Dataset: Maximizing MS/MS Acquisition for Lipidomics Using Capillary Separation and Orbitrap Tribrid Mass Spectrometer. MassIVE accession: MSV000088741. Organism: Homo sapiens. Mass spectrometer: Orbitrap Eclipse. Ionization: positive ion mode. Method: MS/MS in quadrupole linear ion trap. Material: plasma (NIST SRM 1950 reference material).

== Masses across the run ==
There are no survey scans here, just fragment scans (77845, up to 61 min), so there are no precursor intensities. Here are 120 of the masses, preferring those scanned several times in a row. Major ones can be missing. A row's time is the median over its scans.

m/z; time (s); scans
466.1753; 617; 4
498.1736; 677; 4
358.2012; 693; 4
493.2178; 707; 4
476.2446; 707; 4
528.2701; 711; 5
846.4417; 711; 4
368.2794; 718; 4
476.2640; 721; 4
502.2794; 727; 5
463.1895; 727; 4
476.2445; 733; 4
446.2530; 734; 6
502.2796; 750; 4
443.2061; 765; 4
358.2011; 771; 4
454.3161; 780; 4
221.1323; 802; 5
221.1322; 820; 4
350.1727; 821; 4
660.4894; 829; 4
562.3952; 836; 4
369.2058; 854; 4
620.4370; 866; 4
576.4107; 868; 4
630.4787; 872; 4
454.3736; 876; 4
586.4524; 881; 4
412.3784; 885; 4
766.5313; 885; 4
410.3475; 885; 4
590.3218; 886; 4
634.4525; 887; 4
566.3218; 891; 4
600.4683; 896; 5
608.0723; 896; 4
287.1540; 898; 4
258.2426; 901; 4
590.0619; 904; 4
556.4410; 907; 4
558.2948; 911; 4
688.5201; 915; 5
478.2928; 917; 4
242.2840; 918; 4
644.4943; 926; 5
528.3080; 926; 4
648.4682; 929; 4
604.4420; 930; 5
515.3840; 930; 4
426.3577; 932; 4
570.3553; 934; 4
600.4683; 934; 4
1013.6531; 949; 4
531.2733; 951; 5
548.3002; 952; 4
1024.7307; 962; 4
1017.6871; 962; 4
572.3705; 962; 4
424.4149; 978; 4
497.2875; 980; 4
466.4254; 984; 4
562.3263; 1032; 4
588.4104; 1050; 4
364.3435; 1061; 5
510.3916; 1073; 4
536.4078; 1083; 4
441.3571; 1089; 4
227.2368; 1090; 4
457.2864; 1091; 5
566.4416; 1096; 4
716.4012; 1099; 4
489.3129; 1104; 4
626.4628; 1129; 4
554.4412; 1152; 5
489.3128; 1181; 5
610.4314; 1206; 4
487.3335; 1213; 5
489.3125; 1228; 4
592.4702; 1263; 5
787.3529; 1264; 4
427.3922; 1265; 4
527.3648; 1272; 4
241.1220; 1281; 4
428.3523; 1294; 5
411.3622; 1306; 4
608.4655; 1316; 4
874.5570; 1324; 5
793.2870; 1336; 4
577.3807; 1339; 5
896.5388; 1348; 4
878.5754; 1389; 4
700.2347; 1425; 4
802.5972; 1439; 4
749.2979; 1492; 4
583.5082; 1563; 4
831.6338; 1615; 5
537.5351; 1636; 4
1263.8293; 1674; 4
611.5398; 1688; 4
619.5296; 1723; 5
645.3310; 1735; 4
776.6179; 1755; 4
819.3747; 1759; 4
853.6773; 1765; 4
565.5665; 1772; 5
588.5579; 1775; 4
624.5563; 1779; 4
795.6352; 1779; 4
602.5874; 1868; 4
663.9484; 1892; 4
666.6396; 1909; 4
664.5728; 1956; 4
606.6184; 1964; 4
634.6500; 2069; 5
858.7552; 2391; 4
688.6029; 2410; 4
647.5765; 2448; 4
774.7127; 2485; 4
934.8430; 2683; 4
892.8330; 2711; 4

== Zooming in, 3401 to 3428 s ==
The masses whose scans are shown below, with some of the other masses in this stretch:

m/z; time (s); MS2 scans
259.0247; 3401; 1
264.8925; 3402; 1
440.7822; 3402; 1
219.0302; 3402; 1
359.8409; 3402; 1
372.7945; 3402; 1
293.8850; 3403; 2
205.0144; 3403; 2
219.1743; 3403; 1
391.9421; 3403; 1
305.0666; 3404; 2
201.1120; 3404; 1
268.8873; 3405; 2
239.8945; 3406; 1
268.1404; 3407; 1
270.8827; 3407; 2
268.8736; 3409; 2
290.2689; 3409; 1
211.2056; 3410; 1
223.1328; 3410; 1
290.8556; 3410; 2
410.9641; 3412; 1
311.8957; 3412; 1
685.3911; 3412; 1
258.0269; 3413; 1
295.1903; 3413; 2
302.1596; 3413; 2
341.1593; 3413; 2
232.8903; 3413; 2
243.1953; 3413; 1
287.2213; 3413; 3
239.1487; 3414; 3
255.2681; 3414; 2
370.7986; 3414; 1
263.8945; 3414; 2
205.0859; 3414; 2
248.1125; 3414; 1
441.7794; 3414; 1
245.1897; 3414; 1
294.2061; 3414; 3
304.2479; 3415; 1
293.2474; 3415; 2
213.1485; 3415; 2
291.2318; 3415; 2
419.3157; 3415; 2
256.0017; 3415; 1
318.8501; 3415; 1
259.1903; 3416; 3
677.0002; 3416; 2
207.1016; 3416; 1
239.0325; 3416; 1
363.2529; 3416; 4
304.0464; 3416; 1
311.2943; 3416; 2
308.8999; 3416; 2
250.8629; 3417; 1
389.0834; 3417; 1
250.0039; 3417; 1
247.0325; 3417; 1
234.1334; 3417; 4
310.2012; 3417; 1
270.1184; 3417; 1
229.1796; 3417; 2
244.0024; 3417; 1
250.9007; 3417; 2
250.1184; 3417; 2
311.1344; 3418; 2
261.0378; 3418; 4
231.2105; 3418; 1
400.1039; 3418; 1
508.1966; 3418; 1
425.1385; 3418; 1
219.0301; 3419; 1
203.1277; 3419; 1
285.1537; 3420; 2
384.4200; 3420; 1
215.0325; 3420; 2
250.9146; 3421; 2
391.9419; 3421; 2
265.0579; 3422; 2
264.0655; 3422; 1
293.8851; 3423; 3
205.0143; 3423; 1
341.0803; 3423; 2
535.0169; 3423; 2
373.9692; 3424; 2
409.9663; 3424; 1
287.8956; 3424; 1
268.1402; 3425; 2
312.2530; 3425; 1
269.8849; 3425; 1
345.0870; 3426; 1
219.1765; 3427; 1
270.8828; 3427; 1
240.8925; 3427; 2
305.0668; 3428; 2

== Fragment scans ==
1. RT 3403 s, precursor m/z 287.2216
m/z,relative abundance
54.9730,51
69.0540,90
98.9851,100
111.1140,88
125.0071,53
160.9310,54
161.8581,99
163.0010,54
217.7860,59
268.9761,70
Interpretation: Ion formula probably C16H31O4+. Much of the strong signal is not assigned to this ion.

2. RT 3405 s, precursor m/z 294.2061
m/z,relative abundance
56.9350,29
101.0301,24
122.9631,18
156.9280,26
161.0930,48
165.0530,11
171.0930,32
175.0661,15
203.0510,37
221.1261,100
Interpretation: Ion formula probably C17H28NO3+. Much of the strong signal is not assigned to this ion.

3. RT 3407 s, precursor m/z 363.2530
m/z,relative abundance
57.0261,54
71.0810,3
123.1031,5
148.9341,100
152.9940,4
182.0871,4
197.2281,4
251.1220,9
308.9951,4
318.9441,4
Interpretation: Ion formula probably C22H35O4+. Much of the strong signal is not assigned to this ion.

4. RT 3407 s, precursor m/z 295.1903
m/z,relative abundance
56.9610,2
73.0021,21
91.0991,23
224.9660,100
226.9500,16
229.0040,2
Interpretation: Likely siloxane background ion. A better scan would help confirm this.

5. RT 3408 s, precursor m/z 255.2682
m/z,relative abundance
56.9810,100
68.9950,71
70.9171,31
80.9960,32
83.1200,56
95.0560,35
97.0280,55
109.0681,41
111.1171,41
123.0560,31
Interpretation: No formula scored well. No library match.

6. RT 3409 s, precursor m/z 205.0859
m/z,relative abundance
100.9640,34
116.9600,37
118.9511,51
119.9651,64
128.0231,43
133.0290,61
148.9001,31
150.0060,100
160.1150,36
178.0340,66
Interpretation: No formula scored well. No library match.

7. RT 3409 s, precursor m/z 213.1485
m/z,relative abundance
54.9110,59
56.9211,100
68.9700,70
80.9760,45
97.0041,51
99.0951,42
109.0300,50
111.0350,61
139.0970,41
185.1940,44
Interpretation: No formula scored well. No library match.

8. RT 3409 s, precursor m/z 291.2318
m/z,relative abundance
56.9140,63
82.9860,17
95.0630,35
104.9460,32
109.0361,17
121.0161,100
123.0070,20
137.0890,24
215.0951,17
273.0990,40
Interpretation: Ion formula probably C19H31O2+. Much of the strong signal is not assigned to this ion.

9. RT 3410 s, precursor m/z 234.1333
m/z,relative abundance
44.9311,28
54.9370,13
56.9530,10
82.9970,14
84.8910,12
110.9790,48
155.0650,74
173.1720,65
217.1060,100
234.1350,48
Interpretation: Losses from the precursor: NH3 to 217.1060. Ion formula probably C10H20NO5+. Much of the strong signal is not assigned to this ion.

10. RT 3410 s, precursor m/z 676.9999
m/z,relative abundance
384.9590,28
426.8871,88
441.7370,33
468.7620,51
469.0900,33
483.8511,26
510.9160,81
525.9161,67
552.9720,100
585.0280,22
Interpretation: Likely inorganic or metal-containing ion.

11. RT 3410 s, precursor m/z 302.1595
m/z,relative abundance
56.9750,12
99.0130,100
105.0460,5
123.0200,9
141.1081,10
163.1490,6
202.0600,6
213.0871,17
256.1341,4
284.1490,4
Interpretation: Ion formula C14H24NO6+; adduct and structure open. A better scan would help confirm this. Much of the strong signal is not assigned to this ion.

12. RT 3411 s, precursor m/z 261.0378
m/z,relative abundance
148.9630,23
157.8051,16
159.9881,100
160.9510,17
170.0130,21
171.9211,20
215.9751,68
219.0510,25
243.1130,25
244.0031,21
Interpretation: No formula scored well. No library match.

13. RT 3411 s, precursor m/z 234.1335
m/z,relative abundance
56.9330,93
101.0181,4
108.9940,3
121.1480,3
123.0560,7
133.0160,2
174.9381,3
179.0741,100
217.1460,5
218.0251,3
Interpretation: Ion formula probably C10H20NO5+. A better scan would help confirm this. Much of the strong signal is not assigned to this ion.

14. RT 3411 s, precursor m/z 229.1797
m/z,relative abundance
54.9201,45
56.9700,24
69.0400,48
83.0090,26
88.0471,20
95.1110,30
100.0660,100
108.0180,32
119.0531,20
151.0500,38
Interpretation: Ion formula probably C13H25O3+. A better scan would help confirm this. Much of the strong signal is not assigned to this ion.

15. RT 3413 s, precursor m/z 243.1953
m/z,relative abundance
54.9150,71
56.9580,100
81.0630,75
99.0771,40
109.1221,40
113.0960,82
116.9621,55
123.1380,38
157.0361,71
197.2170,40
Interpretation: No formula scored well. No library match.

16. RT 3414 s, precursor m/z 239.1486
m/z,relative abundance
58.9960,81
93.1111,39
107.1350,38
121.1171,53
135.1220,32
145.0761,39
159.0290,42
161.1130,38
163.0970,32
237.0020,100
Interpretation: No formula scored well. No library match.

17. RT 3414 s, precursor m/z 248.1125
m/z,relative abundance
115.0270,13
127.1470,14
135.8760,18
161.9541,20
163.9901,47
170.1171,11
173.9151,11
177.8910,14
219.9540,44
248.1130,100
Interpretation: No formula scored well. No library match.

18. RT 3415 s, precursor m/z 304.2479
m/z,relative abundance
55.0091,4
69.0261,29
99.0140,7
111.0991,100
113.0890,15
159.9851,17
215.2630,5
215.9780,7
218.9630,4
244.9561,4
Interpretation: Ion formula C16H34NO4+; adduct and structure open. A better scan would help confirm this. Much of the strong signal is not assigned to this ion.

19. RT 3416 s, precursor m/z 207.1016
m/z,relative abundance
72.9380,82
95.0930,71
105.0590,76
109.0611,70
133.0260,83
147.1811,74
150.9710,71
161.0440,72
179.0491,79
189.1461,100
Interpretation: Ion formula probably C12H15O3+. Much of the strong signal is not assigned to this ion.

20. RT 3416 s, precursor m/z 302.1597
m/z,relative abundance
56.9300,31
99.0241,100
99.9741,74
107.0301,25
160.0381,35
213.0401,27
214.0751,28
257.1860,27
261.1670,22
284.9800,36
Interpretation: Ion formula C14H24NO6+; adduct and structure open. A better scan would help confirm this. Much of the strong signal is not assigned to this ion.

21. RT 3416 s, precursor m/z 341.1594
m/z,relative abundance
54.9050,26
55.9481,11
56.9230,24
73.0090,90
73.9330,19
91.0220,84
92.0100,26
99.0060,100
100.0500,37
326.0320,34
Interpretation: No formula scored well. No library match.

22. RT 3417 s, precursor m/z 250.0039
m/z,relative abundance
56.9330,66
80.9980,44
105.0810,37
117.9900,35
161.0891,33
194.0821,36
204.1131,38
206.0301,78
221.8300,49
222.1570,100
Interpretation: No formula scored well. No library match.

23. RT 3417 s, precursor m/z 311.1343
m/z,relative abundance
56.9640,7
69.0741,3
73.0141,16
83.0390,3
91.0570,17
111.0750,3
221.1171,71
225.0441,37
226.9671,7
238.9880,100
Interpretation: Likely siloxane background ion. A better scan would help confirm this.

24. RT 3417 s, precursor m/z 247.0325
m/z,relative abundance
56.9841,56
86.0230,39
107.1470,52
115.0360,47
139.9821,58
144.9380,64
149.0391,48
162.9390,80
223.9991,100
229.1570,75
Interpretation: No formula scored well. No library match.

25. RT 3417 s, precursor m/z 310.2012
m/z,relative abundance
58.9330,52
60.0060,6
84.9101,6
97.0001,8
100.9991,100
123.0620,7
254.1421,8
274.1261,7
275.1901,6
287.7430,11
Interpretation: Ion formula probably C17H28NO4+. Much of the strong signal is not assigned to this ion.

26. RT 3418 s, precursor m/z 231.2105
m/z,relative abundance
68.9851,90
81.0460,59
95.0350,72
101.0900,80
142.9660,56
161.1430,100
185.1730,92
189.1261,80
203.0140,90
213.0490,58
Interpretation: No formula scored well. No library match.

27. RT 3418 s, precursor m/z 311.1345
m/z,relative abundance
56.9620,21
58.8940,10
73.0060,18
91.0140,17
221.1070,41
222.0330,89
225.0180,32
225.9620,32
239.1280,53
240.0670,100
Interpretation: Likely siloxane background ion. A better scan would help confirm this.

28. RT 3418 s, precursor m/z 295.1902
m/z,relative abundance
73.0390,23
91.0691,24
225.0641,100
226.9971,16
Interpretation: Likely siloxane background ion. A better scan would help confirm this.

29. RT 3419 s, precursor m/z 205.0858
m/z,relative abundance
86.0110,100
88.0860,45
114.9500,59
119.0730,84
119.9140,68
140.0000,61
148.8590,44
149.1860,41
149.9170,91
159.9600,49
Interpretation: No formula scored well. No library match.

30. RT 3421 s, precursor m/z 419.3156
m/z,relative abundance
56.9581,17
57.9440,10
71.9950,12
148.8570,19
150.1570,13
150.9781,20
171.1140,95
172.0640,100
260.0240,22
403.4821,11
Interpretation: Ion formula probably C26H43O4+. Much of the strong signal is not assigned to this ion.

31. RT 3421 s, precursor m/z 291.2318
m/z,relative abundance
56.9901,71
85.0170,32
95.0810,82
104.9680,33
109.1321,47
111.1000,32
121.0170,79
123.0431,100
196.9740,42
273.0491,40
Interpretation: Ion formula C19H31O2+; adduct and structure open. Much of the strong signal is not assigned to this ion.

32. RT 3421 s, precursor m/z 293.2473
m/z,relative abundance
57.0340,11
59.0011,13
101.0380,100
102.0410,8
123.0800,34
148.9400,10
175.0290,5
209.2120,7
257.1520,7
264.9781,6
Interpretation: Fragment formulas: 123.0800 C8H11O+, 101.0380 C8H5+, 57.0340 C3H5O+. Ion formula probably C19H33O2+.

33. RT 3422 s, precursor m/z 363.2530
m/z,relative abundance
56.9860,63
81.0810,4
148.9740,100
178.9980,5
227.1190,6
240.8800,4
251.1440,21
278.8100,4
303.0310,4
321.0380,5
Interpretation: Ion formula probably C22H35O4+. Much of the strong signal is not assigned to this ion.

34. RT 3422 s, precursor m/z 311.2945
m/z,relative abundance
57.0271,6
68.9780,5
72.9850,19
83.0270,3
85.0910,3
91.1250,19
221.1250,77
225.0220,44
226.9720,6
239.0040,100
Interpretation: Ion formula probably C20H39O2+. Much of the strong signal is not assigned to this ion.

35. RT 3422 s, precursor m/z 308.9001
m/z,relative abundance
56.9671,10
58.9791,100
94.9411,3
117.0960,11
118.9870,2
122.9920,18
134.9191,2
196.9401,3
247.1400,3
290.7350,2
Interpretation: Likely inorganic or metal-containing ion.

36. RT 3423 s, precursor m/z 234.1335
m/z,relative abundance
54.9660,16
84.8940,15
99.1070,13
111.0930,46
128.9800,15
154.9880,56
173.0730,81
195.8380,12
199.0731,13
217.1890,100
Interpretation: Ion formula probably C10H20NO5+. A better scan would help confirm this. Much of the strong signal is not assigned to this ion.

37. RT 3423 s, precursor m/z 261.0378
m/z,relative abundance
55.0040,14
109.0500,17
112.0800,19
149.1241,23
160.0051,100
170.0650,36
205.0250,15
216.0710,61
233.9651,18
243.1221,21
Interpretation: No formula scored well. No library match.

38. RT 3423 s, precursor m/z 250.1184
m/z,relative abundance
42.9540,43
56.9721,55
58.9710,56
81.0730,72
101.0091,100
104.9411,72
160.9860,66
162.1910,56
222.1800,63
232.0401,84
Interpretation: No formula scored well. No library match.

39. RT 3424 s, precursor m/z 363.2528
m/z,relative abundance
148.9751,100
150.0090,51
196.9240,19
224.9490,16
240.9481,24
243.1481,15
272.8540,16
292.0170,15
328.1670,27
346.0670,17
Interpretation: Ion formula probably C22H35O4+. Much of the strong signal is not assigned to this ion.

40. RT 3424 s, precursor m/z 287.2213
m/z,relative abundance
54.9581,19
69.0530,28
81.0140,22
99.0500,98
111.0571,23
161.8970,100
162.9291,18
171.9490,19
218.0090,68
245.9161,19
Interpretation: Ion formula probably C16H31O4+. A better scan would help confirm this. Much of the strong signal is not assigned to this ion.

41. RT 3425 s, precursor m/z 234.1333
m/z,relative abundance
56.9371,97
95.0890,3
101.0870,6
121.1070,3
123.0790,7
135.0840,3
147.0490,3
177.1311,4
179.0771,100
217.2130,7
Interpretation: Ion formula probably C10H20NO5+. Another ion of the same compound would help confirm this.

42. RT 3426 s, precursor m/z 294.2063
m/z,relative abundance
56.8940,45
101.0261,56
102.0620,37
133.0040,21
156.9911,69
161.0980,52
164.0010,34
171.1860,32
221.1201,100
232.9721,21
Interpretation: Ion formula probably C17H28NO3+. Much of the strong signal is not assigned to this ion.

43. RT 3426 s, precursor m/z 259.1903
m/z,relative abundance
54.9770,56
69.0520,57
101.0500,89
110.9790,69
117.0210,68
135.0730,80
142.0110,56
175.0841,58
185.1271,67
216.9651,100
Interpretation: Ion formula probably C14H27O4+. Another ion of the same compound would help confirm this. Much of the strong signal is not assigned to this ion.

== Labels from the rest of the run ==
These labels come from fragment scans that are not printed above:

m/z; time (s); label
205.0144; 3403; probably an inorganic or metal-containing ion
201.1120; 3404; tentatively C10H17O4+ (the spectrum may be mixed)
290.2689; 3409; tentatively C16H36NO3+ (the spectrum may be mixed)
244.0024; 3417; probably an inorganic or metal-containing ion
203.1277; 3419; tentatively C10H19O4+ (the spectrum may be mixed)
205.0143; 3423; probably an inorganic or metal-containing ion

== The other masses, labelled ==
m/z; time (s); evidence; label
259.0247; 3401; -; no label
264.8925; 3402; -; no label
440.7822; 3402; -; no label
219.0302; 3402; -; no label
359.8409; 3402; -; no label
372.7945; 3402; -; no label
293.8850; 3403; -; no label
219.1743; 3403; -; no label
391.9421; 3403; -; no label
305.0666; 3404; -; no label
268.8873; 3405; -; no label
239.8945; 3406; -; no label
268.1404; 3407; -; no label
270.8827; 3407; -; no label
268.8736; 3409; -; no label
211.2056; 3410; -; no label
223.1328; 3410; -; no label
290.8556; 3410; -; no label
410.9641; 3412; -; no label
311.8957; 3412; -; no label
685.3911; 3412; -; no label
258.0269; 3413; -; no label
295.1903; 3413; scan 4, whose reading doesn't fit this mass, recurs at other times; no label (perhaps background, or a peak's tail)
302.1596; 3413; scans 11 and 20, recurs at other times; probably C14H24NO6+ (the spectrum may be mixed) (perhaps background, or a peak's tail)
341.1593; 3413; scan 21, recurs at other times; no label (perhaps background, or a peak's tail)
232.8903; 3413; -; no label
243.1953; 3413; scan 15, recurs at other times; no label (perhaps background, or a peak's tail)
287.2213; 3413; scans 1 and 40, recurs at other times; tentatively C16H31O4+ (the spectrum may be mixed) (perhaps background, or a peak's tail)
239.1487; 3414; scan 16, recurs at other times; no label (perhaps background, or a peak's tail)
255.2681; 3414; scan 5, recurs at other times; no label (perhaps background, or a peak's tail)
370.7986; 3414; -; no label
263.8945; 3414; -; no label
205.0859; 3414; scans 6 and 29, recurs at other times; no label (perhaps background, or a peak's tail)
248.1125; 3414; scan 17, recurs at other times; no label (perhaps background, or a peak's tail)
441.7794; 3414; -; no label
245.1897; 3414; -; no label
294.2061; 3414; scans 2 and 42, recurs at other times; tentatively C17H28NO3+ (the spectrum may be mixed) (perhaps background, or a peak's tail)
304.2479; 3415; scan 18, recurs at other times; probably C16H34NO4+ (the spectrum may be mixed) (perhaps background, or a peak's tail)
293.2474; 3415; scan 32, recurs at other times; tentatively C19H33O2+ (perhaps background, or a peak's tail)
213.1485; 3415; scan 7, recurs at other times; no label (perhaps background, or a peak's tail)
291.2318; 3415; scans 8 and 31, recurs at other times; tentatively C19H31O2+ (the spectrum may be mixed) (perhaps background, or a peak's tail)
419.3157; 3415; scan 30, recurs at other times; tentatively C26H43O4+ (the spectrum may be mixed) (perhaps background, or a peak's tail)
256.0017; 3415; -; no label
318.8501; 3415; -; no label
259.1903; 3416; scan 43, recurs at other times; tentatively C14H27O4+ (the spectrum may be mixed) (perhaps background, or a peak's tail)
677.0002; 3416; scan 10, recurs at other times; probably an inorganic or metal-containing ion (perhaps background, or a peak's tail)
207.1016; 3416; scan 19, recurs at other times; tentatively C12H15O3+ (the spectrum may be mixed) (perhaps background, or a peak's tail)
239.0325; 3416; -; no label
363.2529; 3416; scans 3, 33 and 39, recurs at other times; tentatively C22H35O4+ (the spectrum may be mixed) (perhaps background, or a peak's tail)
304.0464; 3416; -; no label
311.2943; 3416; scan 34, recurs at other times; tentatively C20H39O2+ (the spectrum may be mixed) (perhaps background, or a peak's tail)
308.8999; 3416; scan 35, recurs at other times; probably an inorganic or metal-containing ion (perhaps background, or a peak's tail)
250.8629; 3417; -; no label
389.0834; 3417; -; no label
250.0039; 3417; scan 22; no label
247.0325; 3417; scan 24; no label
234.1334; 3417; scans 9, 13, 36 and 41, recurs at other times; tentatively C10H20NO5+ (the spectrum may be mixed) (perhaps background, or a peak's tail)
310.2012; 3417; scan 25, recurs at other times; tentatively C17H28NO4+ (the spectrum may be mixed) (perhaps background, or a peak's tail)
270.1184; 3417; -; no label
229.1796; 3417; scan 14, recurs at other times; tentatively C13H25O3+ (the spectrum may be mixed) (perhaps background, or a peak's tail)
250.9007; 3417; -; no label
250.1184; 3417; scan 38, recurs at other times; no label (perhaps background, or a peak's tail)
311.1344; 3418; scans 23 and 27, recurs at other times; probably a siloxane background ion (perhaps background, or a peak's tail)
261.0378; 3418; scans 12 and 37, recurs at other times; no label (perhaps background, or a peak's tail)
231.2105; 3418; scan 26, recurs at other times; no label (perhaps background, or a peak's tail)
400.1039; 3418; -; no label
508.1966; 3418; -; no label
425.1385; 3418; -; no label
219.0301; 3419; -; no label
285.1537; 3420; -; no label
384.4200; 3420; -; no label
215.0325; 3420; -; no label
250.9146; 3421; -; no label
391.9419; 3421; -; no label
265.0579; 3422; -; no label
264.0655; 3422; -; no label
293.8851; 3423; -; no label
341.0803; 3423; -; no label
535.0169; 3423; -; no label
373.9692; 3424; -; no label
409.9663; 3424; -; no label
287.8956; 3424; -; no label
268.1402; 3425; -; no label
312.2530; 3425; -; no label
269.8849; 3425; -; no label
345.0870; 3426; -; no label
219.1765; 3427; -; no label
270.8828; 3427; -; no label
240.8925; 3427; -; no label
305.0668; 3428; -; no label